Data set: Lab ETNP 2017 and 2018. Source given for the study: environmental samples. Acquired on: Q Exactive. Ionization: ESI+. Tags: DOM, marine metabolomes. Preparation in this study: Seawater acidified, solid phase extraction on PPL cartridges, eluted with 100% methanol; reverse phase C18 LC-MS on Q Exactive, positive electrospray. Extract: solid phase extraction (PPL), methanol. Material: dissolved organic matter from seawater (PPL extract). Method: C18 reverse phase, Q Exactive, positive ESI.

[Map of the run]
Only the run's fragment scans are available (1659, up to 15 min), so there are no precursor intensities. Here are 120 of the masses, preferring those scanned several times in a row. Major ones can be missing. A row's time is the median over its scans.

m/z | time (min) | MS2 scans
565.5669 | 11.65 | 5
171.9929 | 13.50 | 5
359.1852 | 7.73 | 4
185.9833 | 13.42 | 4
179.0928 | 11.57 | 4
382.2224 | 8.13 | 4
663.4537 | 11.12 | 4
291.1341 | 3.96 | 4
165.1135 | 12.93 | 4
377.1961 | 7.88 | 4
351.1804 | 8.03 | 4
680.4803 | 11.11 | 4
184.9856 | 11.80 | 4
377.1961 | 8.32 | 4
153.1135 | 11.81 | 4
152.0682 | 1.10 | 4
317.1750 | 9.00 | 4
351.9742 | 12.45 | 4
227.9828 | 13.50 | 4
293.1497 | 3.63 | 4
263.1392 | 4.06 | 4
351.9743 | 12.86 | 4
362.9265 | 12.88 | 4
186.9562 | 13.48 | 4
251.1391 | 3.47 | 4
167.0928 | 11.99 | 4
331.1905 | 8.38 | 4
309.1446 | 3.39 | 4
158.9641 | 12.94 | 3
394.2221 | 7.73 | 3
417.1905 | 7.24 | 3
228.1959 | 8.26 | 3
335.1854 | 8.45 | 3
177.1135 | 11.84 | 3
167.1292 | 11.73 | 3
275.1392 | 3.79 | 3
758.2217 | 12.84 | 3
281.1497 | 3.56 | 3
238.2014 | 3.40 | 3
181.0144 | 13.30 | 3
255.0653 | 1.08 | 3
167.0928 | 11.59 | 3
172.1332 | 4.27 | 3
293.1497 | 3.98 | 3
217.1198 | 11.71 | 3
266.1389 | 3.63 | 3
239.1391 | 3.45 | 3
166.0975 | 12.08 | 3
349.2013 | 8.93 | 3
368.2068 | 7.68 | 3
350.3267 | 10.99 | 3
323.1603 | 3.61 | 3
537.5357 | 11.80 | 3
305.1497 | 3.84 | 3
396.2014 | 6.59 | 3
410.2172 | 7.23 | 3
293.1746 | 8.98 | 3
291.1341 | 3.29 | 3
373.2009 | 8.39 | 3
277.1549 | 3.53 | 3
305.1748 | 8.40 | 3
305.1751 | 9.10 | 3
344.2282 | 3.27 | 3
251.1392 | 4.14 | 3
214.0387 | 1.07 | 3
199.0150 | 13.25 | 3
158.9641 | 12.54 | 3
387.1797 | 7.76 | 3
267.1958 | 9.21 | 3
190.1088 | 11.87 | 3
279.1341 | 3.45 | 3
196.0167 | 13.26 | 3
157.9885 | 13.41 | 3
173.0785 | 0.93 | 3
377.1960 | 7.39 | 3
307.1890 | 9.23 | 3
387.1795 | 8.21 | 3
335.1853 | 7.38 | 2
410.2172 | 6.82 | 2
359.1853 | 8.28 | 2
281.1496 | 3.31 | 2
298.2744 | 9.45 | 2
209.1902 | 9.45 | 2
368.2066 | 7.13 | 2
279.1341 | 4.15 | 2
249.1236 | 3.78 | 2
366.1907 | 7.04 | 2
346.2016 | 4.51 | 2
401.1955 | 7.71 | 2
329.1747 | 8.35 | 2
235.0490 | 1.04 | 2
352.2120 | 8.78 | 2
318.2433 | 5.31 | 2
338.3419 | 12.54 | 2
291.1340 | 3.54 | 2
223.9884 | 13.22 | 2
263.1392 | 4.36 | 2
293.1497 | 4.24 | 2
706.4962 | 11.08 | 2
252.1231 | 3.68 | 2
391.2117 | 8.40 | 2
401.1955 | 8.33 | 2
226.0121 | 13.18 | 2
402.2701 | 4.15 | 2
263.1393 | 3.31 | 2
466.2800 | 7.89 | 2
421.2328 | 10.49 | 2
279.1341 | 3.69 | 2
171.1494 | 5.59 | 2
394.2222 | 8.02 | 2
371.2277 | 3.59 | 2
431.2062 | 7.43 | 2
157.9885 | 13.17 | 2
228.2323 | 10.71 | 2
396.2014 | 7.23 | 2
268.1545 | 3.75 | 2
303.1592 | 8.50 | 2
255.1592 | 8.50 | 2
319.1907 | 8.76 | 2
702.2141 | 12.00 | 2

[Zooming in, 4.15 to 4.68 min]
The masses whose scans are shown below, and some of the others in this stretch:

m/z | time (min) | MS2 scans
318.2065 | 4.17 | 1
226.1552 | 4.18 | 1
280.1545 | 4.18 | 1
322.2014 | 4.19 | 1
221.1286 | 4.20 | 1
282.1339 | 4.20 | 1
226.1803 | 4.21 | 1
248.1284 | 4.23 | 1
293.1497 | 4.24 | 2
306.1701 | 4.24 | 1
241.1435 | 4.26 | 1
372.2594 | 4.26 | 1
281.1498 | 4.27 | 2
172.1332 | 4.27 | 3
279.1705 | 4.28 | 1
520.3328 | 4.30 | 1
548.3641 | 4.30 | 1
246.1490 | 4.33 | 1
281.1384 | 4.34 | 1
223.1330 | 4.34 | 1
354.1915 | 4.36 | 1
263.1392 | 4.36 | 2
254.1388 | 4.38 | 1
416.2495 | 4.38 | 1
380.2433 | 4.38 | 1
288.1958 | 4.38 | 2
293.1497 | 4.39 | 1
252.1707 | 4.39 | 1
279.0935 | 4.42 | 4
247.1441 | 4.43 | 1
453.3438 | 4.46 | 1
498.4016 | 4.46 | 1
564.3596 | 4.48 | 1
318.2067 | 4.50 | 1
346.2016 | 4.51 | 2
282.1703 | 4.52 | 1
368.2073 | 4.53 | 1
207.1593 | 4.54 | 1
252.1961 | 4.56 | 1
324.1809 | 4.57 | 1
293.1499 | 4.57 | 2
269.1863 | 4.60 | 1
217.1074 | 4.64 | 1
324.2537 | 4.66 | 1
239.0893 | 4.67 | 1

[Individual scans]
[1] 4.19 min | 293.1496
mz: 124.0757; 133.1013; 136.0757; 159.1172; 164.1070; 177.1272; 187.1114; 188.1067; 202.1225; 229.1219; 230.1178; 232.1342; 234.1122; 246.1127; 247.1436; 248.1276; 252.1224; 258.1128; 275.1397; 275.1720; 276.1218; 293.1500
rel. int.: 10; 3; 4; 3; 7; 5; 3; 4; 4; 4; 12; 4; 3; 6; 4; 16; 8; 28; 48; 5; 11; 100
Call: The ion is C15H21N2O4+. (p = 0.99).
Structure candidates for C15H20N2O4 [M+H]+, most likely first: 18% Bripiodionen, CC(C)C1OC(=C2C(=O)C(CC(N)=O)N=C2O)C=CC1C; 12% Epiderstatin, CC1CC(C)C(O)=NC1=CC(=O)CC1CC(=O)N=C(O)C1; 3% CC1CC(C)C(O)=C(C(=N)CC2CC(=O)NC(=O)C2)C1=O; 67% not listed
Assigned peaks: m/z 124.0757 C7H10NO+; m/z 133.1013 C10H13+; m/z 136.0757 C8H10NO+; m/z 159.1172 C12H15+; m/z 164.1070 C10H14NO+; m/z 177.1272 C12H17O+; m/z 187.1114 C13H15O+; m/z 188.1067 C12H14NO+; m/z 202.1225 C13H16NO+ (loss of C2H5NO3); m/z 230.1178 C14H16NO2+ (loss of CH5NO2); m/z 232.1342 C14H18NO2+ (loss of CH3NO2); m/z 234.1122 C13H16NO3+ (loss of C2H5NO); m/z 246.1127 C14H16NO3+ (loss of CH5NO); m/z 247.1436 C14H19N2O2+ (loss of CH2O2); m/z 248.1276 C14H18NO3+ (loss of CH3NO); m/z 252.1224 C13H18NO4+ (loss of C2H3N); m/z 258.1128 C15H16NO3+ (loss of H2O + NH3); m/z 275.1397 C15H19N2O3+ (loss of H2O); m/z 293.1500 C15H21N2O4+ (precursor)

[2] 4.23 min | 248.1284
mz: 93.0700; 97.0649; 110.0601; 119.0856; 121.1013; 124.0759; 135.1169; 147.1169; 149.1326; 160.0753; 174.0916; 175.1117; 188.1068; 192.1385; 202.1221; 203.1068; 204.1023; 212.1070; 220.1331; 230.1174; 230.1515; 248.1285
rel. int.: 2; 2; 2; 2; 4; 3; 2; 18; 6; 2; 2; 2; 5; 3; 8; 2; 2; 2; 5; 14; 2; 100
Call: The ion is C14H18NO3+. (p = 1.00).
Assigned peaks: m/z 93.0700 C7H9+; m/z 97.0649 C6H9O+; m/z 110.0601 C6H8NO+; m/z 119.0856 C9H11+; m/z 121.1013 C9H13+; m/z 124.0759 C7H10NO+; m/z 135.1169 C10H15+; m/z 147.1169 C11H15+; m/z 149.1326 C11H17+ (loss of C3HNO3); m/z 160.0753 C10H10NO+ (loss of C4H8O2); m/z 174.0916 C11H12NO+ (loss of C3H6O2); m/z 175.1117 C12H15O+ (loss of C2H3NO2); m/z 188.1068 C12H14NO+ (loss of C2H4O2); m/z 192.1385 C12H18NO+ (loss of C2O2); m/z 202.1221 C13H16NO+ (loss of CH2O2); m/z 203.1068 C13H15O2+ (loss of CH3NO); m/z 204.1023 C12H14NO2+ (loss of C2H4O); m/z 212.1070 C14H14NO+ (loss of 2 H2O); m/z 220.1331 C13H18NO2+ (loss of CO); m/z 230.1174 C14H16NO2+ (loss of H2O); m/z 248.1285 C14H18NO3+ (precursor)

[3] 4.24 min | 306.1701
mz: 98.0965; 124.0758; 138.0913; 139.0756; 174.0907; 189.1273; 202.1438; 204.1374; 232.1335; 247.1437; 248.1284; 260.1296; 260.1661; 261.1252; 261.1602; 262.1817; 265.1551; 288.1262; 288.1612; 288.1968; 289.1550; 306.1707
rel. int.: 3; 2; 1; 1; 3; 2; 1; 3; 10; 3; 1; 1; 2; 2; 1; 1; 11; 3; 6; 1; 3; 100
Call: The ion is C17H24NO4+.

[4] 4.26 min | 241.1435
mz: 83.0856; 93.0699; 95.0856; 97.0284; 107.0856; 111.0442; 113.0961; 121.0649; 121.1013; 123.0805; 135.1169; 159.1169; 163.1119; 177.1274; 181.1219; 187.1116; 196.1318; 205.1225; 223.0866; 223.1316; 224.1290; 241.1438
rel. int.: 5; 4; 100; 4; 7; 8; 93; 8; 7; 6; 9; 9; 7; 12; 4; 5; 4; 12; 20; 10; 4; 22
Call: The ion is C13H21O4+. (p = 0.99).
Assigned peaks: m/z 83.0856 C6H11+; m/z 95.0856 C7H11+; m/z 107.0856 C8H11+; m/z 111.0442 C6H7O2+; m/z 113.0961 C7H13O+; m/z 121.0649 C8H9O+; m/z 121.1013 C9H13+; m/z 123.0805 C8H11O+; m/z 135.1169 C10H15+; m/z 159.1169 C12H15+; m/z 163.1119 C11H15O+ (loss of C2H6O3); m/z 177.1274 C12H17O+ (loss of CH2O2 + H2O); m/z 187.1116 C13H15O+ (loss of 3 H2O); m/z 205.1225 C13H17O2+ (loss of 2 H2O); m/z 241.1438 C13H21O4+ (precursor)

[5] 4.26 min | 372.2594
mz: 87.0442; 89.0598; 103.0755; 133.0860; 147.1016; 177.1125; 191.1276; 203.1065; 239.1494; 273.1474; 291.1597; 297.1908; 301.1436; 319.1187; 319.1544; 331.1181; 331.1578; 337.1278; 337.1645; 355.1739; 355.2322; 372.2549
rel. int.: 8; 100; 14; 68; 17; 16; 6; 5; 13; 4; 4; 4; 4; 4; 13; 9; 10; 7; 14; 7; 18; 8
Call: Likely formula C16H34O8 ([M+NH4]+, ion C16H38NO8+). (p = 0.96).
Assigned peaks: m/z 87.0442 C4H7O2+; m/z 89.0598 C4H9O2+; m/z 103.0755 C5H11O2+; m/z 133.0860 C6H13O3+; m/z 147.1016 C7H15O3+; m/z 177.1125 C8H17O4+; m/z 191.1276 C9H19O4+; m/z 203.1065 C13H15O2+; m/z 239.1494 C10H23O6+; m/z 297.1908 C13H29O7+ (loss of C3H9NO); m/z 355.2322 C16H35O8+ (loss of NH3)

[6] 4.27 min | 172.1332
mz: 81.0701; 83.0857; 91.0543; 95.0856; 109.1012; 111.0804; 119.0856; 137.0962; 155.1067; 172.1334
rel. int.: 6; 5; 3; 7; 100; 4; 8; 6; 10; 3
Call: The ion is C9H18NO2+. (p = 1.00).
Assigned peaks: m/z 81.0701 C6H9+ (loss of C3H9NO2); m/z 83.0857 C6H11+ (loss of C3H7NO2); m/z 95.0856 C7H11+ (loss of C2H7NO2); m/z 109.1012 C8H13+ (loss of CH5NO2); m/z 119.0856 C9H11+ (loss of 2 H2O + NH3); m/z 137.0962 C9H13O+ (loss of H2O + NH3); m/z 155.1067 C9H15O2+ (loss of NH3); m/z 172.1334 C9H18NO2+ (precursor)

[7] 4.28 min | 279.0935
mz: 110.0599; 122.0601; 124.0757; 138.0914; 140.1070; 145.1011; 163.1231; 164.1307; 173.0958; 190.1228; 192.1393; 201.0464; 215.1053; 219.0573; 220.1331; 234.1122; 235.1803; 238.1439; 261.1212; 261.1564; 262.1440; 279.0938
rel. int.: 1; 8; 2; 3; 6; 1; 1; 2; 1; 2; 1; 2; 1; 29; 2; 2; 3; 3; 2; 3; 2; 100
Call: Ion formula probably C18H16OP+. This scan alone may not settle the call.

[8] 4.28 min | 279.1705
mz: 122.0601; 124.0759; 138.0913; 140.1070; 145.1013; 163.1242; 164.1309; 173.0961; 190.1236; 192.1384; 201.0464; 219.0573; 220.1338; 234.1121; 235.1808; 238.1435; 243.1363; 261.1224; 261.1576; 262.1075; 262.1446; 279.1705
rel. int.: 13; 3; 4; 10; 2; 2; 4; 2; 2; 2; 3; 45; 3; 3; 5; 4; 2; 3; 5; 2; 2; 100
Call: The ion is C15H23N2O3+. This scan alone may not settle the call.

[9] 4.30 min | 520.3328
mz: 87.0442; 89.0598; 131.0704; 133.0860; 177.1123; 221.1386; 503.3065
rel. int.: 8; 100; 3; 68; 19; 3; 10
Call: undecaethylene glycol, C22H46O12, [M+NH4]+, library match (level 2). SMILES OCCOCCOCCOCCOCCOCCOCCOCCOCCOCCOCCO Regioisomers cannot be ruled out by MS2.
Assigned peaks: m/z 87.0442 C4H7O2+; m/z 89.0598 C4H9O2+ (*CCOCCO); m/z 131.0704 C6H11O3+; m/z 133.0860 C6H13O3+ (*CCOCCOCCO); m/z 177.1123 C8H17O4+ (*CCOCCOCCOCCO); m/z 221.1386 C10H21O5+ (*CCOCCOCCOCCOCCO); m/z 503.3065 C22H47O12+ (loss of NH3)

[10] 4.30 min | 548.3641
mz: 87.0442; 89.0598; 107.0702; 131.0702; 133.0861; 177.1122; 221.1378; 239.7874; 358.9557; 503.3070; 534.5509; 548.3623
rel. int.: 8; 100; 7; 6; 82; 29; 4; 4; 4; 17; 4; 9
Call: Likely formula C24H50O12 ([M+NH4]+, ion C24H54NO12+). (p = 0.94).
Structure candidates for C24H50O12 [M+NH4]+, most likely first: 13% CCOCCOCCOCCOCCOCCOCCOCCOCCOCCOCCOCCO (in silico); 87% not listed
Assigned peaks: m/z 87.0442 C4H7O2+; m/z 89.0598 C4H9O2+; m/z 107.0702 C4H11O3+; m/z 131.0702 C6H11O3+; m/z 133.0861 C6H13O3+; m/z 177.1122 C8H17O4+; m/z 221.1378 C10H21O5+; m/z 503.3070 C22H47O12+ (loss of C2H7N); m/z 548.3623 C24H54NO12+ (precursor)

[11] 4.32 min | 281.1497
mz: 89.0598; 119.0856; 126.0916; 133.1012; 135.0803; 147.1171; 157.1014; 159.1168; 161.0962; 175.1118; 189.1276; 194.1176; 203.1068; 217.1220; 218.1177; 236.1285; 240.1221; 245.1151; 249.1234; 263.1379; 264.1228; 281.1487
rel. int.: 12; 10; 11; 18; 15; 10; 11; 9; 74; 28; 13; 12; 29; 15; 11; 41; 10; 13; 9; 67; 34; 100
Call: The ion is C14H21N2O4+. This ion alone may not settle the call. (p = 0.95).
Assigned peaks: m/z 119.0856 C9H11+; m/z 126.0916 C7H12NO+; m/z 133.1012 C10H13+; m/z 135.0803 C9H11O+; m/z 147.1171 C11H15+; m/z 157.1014 C12H13+; m/z 159.1168 C12H15+; m/z 161.0962 C11H13O+; m/z 175.1118 C12H15O+; m/z 189.1276 C13H17O+ (loss of CH4N2O3); m/z 194.1176 C11H16NO2+ (loss of C3H5NO2); m/z 203.1068 C13H15O2+ (loss of CH6N2O2); m/z 218.1177 C13H16NO2+ (loss of CH5NO2); m/z 236.1285 C13H18NO3+ (loss of CH3NO); m/z 249.1234 C13H17N2O3+ (loss of CH4O); m/z 264.1228 C14H18NO4+ (loss of NH3); m/z 281.1487 C14H21N2O4+ (precursor)

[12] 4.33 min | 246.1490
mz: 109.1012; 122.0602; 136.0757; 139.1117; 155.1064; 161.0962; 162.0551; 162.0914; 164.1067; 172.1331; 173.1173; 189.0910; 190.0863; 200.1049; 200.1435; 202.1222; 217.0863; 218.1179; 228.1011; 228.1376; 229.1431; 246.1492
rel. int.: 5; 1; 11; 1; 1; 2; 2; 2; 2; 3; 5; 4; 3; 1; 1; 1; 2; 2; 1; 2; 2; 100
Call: The ion is C15H20NO2+. (p = 1.00).
Assigned peaks: m/z 109.1012 C8H13+; m/z 122.0602 C7H8NO+; m/z 136.0757 C8H10NO+; m/z 139.1117 C9H15O+; m/z 155.1064 C9H15O2+ (loss of C6H5N); m/z 161.0962 C11H13O+ (loss of C4H7NO); m/z 162.0551 C9H8NO2+ (loss of C6H12); m/z 162.0914 C10H12NO+ (loss of C5H8O); m/z 164.1067 C10H14NO+ (loss of C5H6O); m/z 189.0910 C12H13O2+ (loss of C3H7N); m/z 190.0863 C11H12NO2+ (loss of C4H8); m/z 200.1435 C14H18N+ (loss of CH2O2); m/z 202.1222 C13H16NO+ (loss of C2H4O); m/z 218.1179 C13H16NO2+ (loss of C2H4); m/z 228.1376 C15H18NO+ (loss of H2O); m/z 246.1492 C15H20NO2+ (precursor)

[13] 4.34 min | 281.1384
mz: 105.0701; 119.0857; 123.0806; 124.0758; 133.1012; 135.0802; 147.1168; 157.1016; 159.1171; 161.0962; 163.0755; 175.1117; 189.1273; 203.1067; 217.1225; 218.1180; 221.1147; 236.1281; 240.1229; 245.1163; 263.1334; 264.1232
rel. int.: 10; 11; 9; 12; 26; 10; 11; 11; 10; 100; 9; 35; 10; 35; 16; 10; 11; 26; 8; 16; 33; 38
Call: Likely formula C15H20O5 ([M+H]+, ion C15H21O5+). (p = 0.90).
Assigned peaks: m/z 105.0701 C8H9+; m/z 119.0857 C9H11+; m/z 123.0806 C8H11O+; m/z 133.1012 C10H13+; m/z 135.0802 C9H11O+; m/z 147.1168 C11H15+; m/z 157.1016 C12H13+; m/z 159.1171 C12H15+; m/z 161.0962 C11H13O+; m/z 163.0755 C10H11O2+; m/z 175.1117 C12H15O+; m/z 189.1273 C13H17O+ (loss of C2H4O4); m/z 203.1067 C13H15O2+ (loss of C2H6O3); m/z 217.1225 C14H17O2+ (loss of CH2O2 + H2O)

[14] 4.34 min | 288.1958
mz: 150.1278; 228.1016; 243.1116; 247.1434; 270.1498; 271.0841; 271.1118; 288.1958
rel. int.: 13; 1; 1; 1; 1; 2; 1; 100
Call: The ion is C18H26NO2+. This scan alone may not settle the call. (p = 0.97).
Assigned peaks: m/z 150.1278 C10H16N+; m/z 288.1958 C18H26NO2+ (precursor)

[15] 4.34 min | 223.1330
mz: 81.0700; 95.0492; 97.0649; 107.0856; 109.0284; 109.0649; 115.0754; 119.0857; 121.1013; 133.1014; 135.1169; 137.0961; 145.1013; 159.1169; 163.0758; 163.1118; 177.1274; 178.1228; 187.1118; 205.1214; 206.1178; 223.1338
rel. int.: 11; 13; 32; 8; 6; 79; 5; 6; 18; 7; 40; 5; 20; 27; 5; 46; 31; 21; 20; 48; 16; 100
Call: The ion is C13H19O3+. (p = 1.00).
Assigned peaks: m/z 81.0700 C6H9+; m/z 95.0492 C6H7O+; m/z 97.0649 C6H9O+; m/z 107.0856 C8H11+; m/z 109.0284 C6H5O2+; m/z 109.0649 C7H9O+; m/z 115.0754 C6H11O2+; m/z 119.0857 C9H11+; m/z 121.1013 C9H13+; m/z 133.1014 C10H13+ (loss of C3H6O3); m/z 135.1169 C10H15+ (loss of C3H4O3); m/z 137.0961 C9H13O+ (loss of C4H6O2); m/z 145.1013 C11H13+ (loss of C2H6O3); m/z 159.1169 C12H15+ (loss of CH2O2 + H2O); m/z 163.0758 C10H11O2+ (loss of C3H8O); m/z 163.1118 C11H15O+ (loss of C2H4O2); m/z 177.1274 C12H17O+ (loss of CH2O2); m/z 187.1118 C13H15O+ (loss of 2 H2O); m/z 223.1338 C13H19O3+ (precursor)

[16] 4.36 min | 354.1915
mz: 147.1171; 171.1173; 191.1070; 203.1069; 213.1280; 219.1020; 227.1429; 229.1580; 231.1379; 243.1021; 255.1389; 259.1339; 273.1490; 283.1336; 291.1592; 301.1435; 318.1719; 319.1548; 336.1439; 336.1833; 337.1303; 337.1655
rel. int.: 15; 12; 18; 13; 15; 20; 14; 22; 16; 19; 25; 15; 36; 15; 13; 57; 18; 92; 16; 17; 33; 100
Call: The ion is C18H28NO6+. (p = 1.00).
Assigned peaks: m/z 147.1171 C11H15+; m/z 171.1173 C13H15+; m/z 191.1070 C12H15O2+; m/z 203.1069 C13H15O2+; m/z 213.1280 C15H17O+; m/z 219.1020 C13H15O3+; m/z 227.1429 C16H19O+; m/z 229.1580 C16H21O+; m/z 231.1379 C15H19O2+; m/z 243.1021 C15H15O3+; m/z 255.1389 C17H19O2+; m/z 259.1339 C16H19O3+; m/z 273.1490 C17H21O3+; m/z 283.1336 C18H19O3+; m/z 291.1592 C17H23O4+ (loss of CH5NO2); m/z 301.1435 C18H21O4+ (loss of 2 H2O + NH3); m/z 319.1548 C18H23O5+ (loss of H2O + NH3); m/z 337.1655 C18H25O6+ (loss of NH3)

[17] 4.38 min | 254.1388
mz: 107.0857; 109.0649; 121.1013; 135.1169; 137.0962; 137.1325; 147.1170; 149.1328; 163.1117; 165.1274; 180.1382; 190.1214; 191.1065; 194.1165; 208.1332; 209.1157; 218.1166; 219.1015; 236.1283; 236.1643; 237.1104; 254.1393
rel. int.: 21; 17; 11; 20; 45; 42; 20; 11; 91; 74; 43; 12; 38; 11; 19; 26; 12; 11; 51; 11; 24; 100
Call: The ion is C13H20NO4+. (p = 0.99).
Assigned peaks: m/z 107.0857 C8H11+; m/z 109.0649 C7H9O+; m/z 121.1013 C9H13+; m/z 135.1169 C10H15+; m/z 137.0962 C9H13O+; m/z 137.1325 C10H17+; m/z 147.1170 C11H15+; m/z 149.1328 C11H17+; m/z 163.1117 C11H15O+ (loss of C2H5NO3); m/z 165.1274 C11H17O+ (loss of C2H3NO3); m/z 180.1382 C11H18NO+ (loss of C2H2O3); m/z 191.1065 C12H15O2+ (loss of CH5NO2); m/z 208.1332 C12H18NO2+ (loss of CH2O2); m/z 219.1015 C13H15O3+ (loss of H2O + NH3); m/z 236.1283 C13H18NO3+ (loss of H2O); m/z 254.1393 C13H20NO4+ (precursor)

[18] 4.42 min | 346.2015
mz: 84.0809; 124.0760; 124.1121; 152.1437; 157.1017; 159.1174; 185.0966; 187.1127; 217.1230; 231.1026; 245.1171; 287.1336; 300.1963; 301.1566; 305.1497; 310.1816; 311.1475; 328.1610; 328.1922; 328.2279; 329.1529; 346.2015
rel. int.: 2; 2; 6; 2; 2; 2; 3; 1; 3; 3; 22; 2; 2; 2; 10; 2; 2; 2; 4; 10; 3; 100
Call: The ion is C20H28NO4+. (p = 0.97).
Assigned peaks: m/z 84.0809 C5H10N+; m/z 124.0760 C7H10NO+; m/z 124.1121 C8H14N+; m/z 152.1437 C10H18N+; m/z 157.1017 C12H13+; m/z 159.1174 C12H15+; m/z 185.0966 C13H13O+; m/z 187.1127 C13H15O+; m/z 217.1230 C14H17O2+; m/z 231.1026 C14H15O3+; m/z 245.1171 C15H17O3+; m/z 300.1963 C19H26NO2+ (loss of CH2O2); m/z 310.1816 C20H24NO2+ (loss of 2 H2O); m/z 328.1922 C20H26NO3+ (loss of H2O); m/z 346.2015 C20H28NO4+ (precursor)

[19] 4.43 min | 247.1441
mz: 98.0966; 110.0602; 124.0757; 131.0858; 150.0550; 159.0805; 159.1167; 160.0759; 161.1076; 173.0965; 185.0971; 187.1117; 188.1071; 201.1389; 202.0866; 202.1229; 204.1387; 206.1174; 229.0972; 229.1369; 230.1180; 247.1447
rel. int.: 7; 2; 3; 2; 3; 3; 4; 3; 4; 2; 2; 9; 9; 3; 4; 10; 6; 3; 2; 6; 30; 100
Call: The ion is C14H19N2O2+. Possibly formed in the source. (p = 0.99).
Assigned peaks: m/z 98.0966 C6H12N+; m/z 110.0602 C6H8NO+; m/z 124.0757 C7H10NO+; m/z 131.0858 C10H11+; m/z 150.0550 C8H8NO2+ (loss of C6H11N); m/z 159.0805 C11H11O+ (loss of C3H8N2O); m/z 159.1167 C12H15+ (loss of C2H4N2O2); m/z 160.0759 C10H10NO+ (loss of C4H9NO); m/z 161.1076 C10H13N2+ (loss of C4H6O2); m/z 173.0965 C12H13O+ (loss of C2H6N2O); m/z 185.0971 C13H13O+ (loss of CH6N2O); m/z 187.1117 C13H15O+ (loss of CH4N2O); m/z 188.1071 C12H14NO+ (loss of C2H5NO); m/z 201.1389 C13H17N2+ (loss of CH2O2); m/z 202.0866 C12H12NO2+ (loss of C2H7N); m/z 202.1229 C13H16NO+ (loss of CH3NO); m/z 204.1387 C13H18NO+ (loss of HNCO); m/z 206.1174 C12H16NO2+ (loss of C2H3N); m/z 230.1180 C14H16NO2+ (loss of NH3); m/z 247.1447 C14H19N2O2+ (precursor)

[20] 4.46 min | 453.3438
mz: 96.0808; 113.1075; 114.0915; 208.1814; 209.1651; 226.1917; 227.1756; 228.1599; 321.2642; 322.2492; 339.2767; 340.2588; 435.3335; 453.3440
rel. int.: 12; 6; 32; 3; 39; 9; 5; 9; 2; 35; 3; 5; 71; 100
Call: The ion is C24H45N4O4+. (p = 0.99).
Assigned peaks: m/z 96.0808 C6H10N+; m/z 113.1075 C6H13N2+; m/z 114.0915 C6H12NO+; m/z 209.1651 C12H21N2O+; m/z 226.1917 C12H24N3O+; m/z 227.1756 C12H23N2O2+; m/z 228.1599 C12H22NO3+; m/z 322.2492 C18H32N3O2+; m/z 339.2767 C18H35N4O2+; m/z 340.2588 C18H34N3O3+; m/z 435.3335 C24H43N4O3+ (loss of H2O); m/z 453.3440 C24H45N4O4+ (precursor)

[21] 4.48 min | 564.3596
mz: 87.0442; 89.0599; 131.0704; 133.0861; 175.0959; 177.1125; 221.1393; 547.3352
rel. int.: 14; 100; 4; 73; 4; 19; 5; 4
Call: Putatively dodecaethylene glycol (C24H50O13, [M+NH4]+): C(COCCOCCOCCOCCOCCOCCOCCOCCOCCOCCO)OCCO.
Assigned peaks: m/z 87.0442 C4H7O2+; m/z 89.0599 C4H9O2+ (*CCOCCO); m/z 131.0704 C6H11O3+; m/z 133.0861 C6H13O3+ (*CCOCCOCCO); m/z 175.0959 C8H15O4+; m/z 177.1125 C8H17O4+ (*CCOCCOCCOCCO); m/z 221.1393 C10H21O5+ (*CCOCCOCCOCCOCCO)

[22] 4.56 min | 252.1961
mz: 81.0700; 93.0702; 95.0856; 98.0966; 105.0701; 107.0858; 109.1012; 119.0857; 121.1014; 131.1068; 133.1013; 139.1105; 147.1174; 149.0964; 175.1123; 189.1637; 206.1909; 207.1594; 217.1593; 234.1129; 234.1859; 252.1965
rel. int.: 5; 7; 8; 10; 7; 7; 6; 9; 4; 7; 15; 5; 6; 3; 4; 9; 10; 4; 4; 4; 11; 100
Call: The ion is C15H26NO2+. (p = 1.00).
Assigned peaks: m/z 81.0700 C6H9+; m/z 93.0702 C7H9+; m/z 95.0856 C7H11+; m/z 98.0966 C6H12N+; m/z 105.0701 C8H9+; m/z 107.0858 C8H11+; m/z 109.1012 C8H13+; m/z 119.0857 C9H11+; m/z 121.1014 C9H13+; m/z 131.1068 C7H15O2+; m/z 133.1013 C10H13+; m/z 147.1174 C11H15+; m/z 149.0964 C10H13O+; m/z 175.1123 C12H15O+; m/z 189.1637 C14H21+ (loss of CH5NO2); m/z 206.1909 C14H24N+ (loss of CH2O2); m/z 217.1593 C15H21O+ (loss of H2O + NH3); m/z 234.1859 C15H24NO+ (loss of H2O); m/z 252.1965 C15H26NO2+ (precursor)

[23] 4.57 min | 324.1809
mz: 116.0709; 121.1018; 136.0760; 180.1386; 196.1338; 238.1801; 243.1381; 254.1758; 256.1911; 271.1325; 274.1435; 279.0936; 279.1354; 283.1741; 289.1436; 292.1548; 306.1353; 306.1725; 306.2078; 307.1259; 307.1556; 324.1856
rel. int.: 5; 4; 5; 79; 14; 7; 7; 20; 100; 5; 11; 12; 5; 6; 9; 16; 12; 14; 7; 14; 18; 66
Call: Ion formula probably C17H26NO5+. (p = 0.70).
Assigned peaks: m/z 116.0709 C5H10NO2+; m/z 121.1018 C9H13+; m/z 136.0760 C8H10NO+; m/z 180.1386 C11H18NO+; m/z 196.1338 C11H18NO2+; m/z 238.1801 C14H24NO2+ (loss of C3H2O3); m/z 243.1381 C16H19O2+; m/z 254.1758 C14H24NO3+ (loss of C3H2O2); m/z 271.1325 C17H19O3+ (loss of 2 H2O + NH3); m/z 274.1435 C16H20NO3+; m/z 289.1436 C17H21O4+ (loss of H2O + NH3); m/z 292.1548 C16H22NO4+ (loss of CH4O)

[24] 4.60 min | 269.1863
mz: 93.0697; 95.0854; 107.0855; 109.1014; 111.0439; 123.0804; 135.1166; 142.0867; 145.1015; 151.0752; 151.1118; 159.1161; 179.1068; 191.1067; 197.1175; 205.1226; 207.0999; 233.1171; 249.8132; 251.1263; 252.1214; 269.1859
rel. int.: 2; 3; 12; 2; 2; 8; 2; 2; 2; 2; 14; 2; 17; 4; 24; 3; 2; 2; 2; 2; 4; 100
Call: Ion formula probably C14H25N2O3+. (p = 0.60).
Assigned peaks: m/z 93.0697 C7H9+; m/z 95.0854 C7H11+; m/z 107.0855 C8H11+; m/z 109.1014 C8H13+; m/z 111.0439 C6H7O2+; m/z 123.0804 C8H11O+; m/z 135.1166 C10H15+; m/z 142.0867 C7H12NO2+; m/z 145.1015 C11H13+; m/z 151.0752 C9H11O2+; m/z 151.1118 C10H15O+; m/z 159.1161 C12H15+; m/z 179.1068 C11H15O2+ (loss of C3H10N2O); m/z 191.1067 C12H15O2+; m/z 197.1175 C11H17O3+ (loss of C3H8N2); m/z 205.1226 C13H17O2+; m/z 269.1859 C14H25N2O3+ (precursor)

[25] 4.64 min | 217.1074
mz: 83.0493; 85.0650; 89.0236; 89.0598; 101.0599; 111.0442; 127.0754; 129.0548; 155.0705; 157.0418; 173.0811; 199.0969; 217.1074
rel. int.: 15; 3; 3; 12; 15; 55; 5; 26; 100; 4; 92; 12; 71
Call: The ion is C10H17O5+. (p = 0.99).
Assigned peaks: m/z 83.0493 C5H7O+; m/z 89.0598 C4H9O2+; m/z 101.0599 C5H9O2+; m/z 111.0442 C6H7O2+; m/z 127.0754 C7H11O2+ (loss of C3H6O3); m/z 129.0548 C6H9O3+ (loss of C4H8O2); m/z 155.0705 C8H11O3+ (loss of C2H6O2); m/z 173.0811 C8H13O4+ (loss of C2H4O); m/z 199.0969 C10H15O4+ (loss of H2O); m/z 217.1074 C10H17O5+ (precursor)

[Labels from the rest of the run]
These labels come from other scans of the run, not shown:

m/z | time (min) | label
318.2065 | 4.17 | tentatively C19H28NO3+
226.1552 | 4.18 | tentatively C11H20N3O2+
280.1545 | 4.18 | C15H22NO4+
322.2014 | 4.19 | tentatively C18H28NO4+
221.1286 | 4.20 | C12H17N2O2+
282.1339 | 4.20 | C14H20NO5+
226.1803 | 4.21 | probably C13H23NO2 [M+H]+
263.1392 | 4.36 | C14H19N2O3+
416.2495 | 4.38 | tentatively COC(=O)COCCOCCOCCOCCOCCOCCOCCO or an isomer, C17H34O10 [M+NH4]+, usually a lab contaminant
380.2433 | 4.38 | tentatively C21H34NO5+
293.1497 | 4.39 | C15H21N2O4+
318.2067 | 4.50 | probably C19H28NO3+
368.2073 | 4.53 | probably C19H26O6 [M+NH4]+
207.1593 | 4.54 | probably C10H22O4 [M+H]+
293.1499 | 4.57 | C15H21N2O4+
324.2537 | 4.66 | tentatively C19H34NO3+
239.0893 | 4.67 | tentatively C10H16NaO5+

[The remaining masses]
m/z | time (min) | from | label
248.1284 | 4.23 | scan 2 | C14H18NO3+
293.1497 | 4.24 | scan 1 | C15H21N2O4+
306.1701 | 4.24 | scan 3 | probably C17H24NO4+
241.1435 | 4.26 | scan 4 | C13H21O4+
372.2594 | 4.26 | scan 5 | probably C16H34O8 [M+NH4]+
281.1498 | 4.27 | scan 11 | probably C14H21N2O4+
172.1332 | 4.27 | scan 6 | C9H18NO2+
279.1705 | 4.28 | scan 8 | probably C15H23N2O3+
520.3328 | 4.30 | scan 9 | putatively undecaethylene glycol, C22H46O12 [M+NH4]+, usually a lab contaminant
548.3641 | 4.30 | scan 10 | probably C24H50O12 [M+NH4]+, in a PEG-type series, so probably a contaminant
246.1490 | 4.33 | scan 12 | C15H20NO2+
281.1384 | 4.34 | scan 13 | probably C15H20O5 [M+H]+
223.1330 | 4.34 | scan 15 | C13H19O3+
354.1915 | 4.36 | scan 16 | C18H28NO6+
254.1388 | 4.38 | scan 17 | C13H20NO4+
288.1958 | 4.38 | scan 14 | probably C18H26NO2+
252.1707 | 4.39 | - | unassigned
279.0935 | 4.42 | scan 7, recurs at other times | tentatively C18H16OP+ (perhaps background, or a peak's tail)
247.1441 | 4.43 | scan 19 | C14H19N2O2+
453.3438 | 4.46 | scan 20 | C24H45N4O4+
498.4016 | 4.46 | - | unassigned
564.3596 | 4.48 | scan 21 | putatively dodecaethylene glycol, C24H50O13 [M+NH4]+, usually a lab contaminant
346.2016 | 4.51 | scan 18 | C20H28NO4+
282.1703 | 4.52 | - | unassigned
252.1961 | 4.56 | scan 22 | C15H26NO2+
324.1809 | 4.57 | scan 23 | tentatively C17H26NO5+
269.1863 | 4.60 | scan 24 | tentatively C14H25N2O3+
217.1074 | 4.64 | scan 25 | C10H17O5+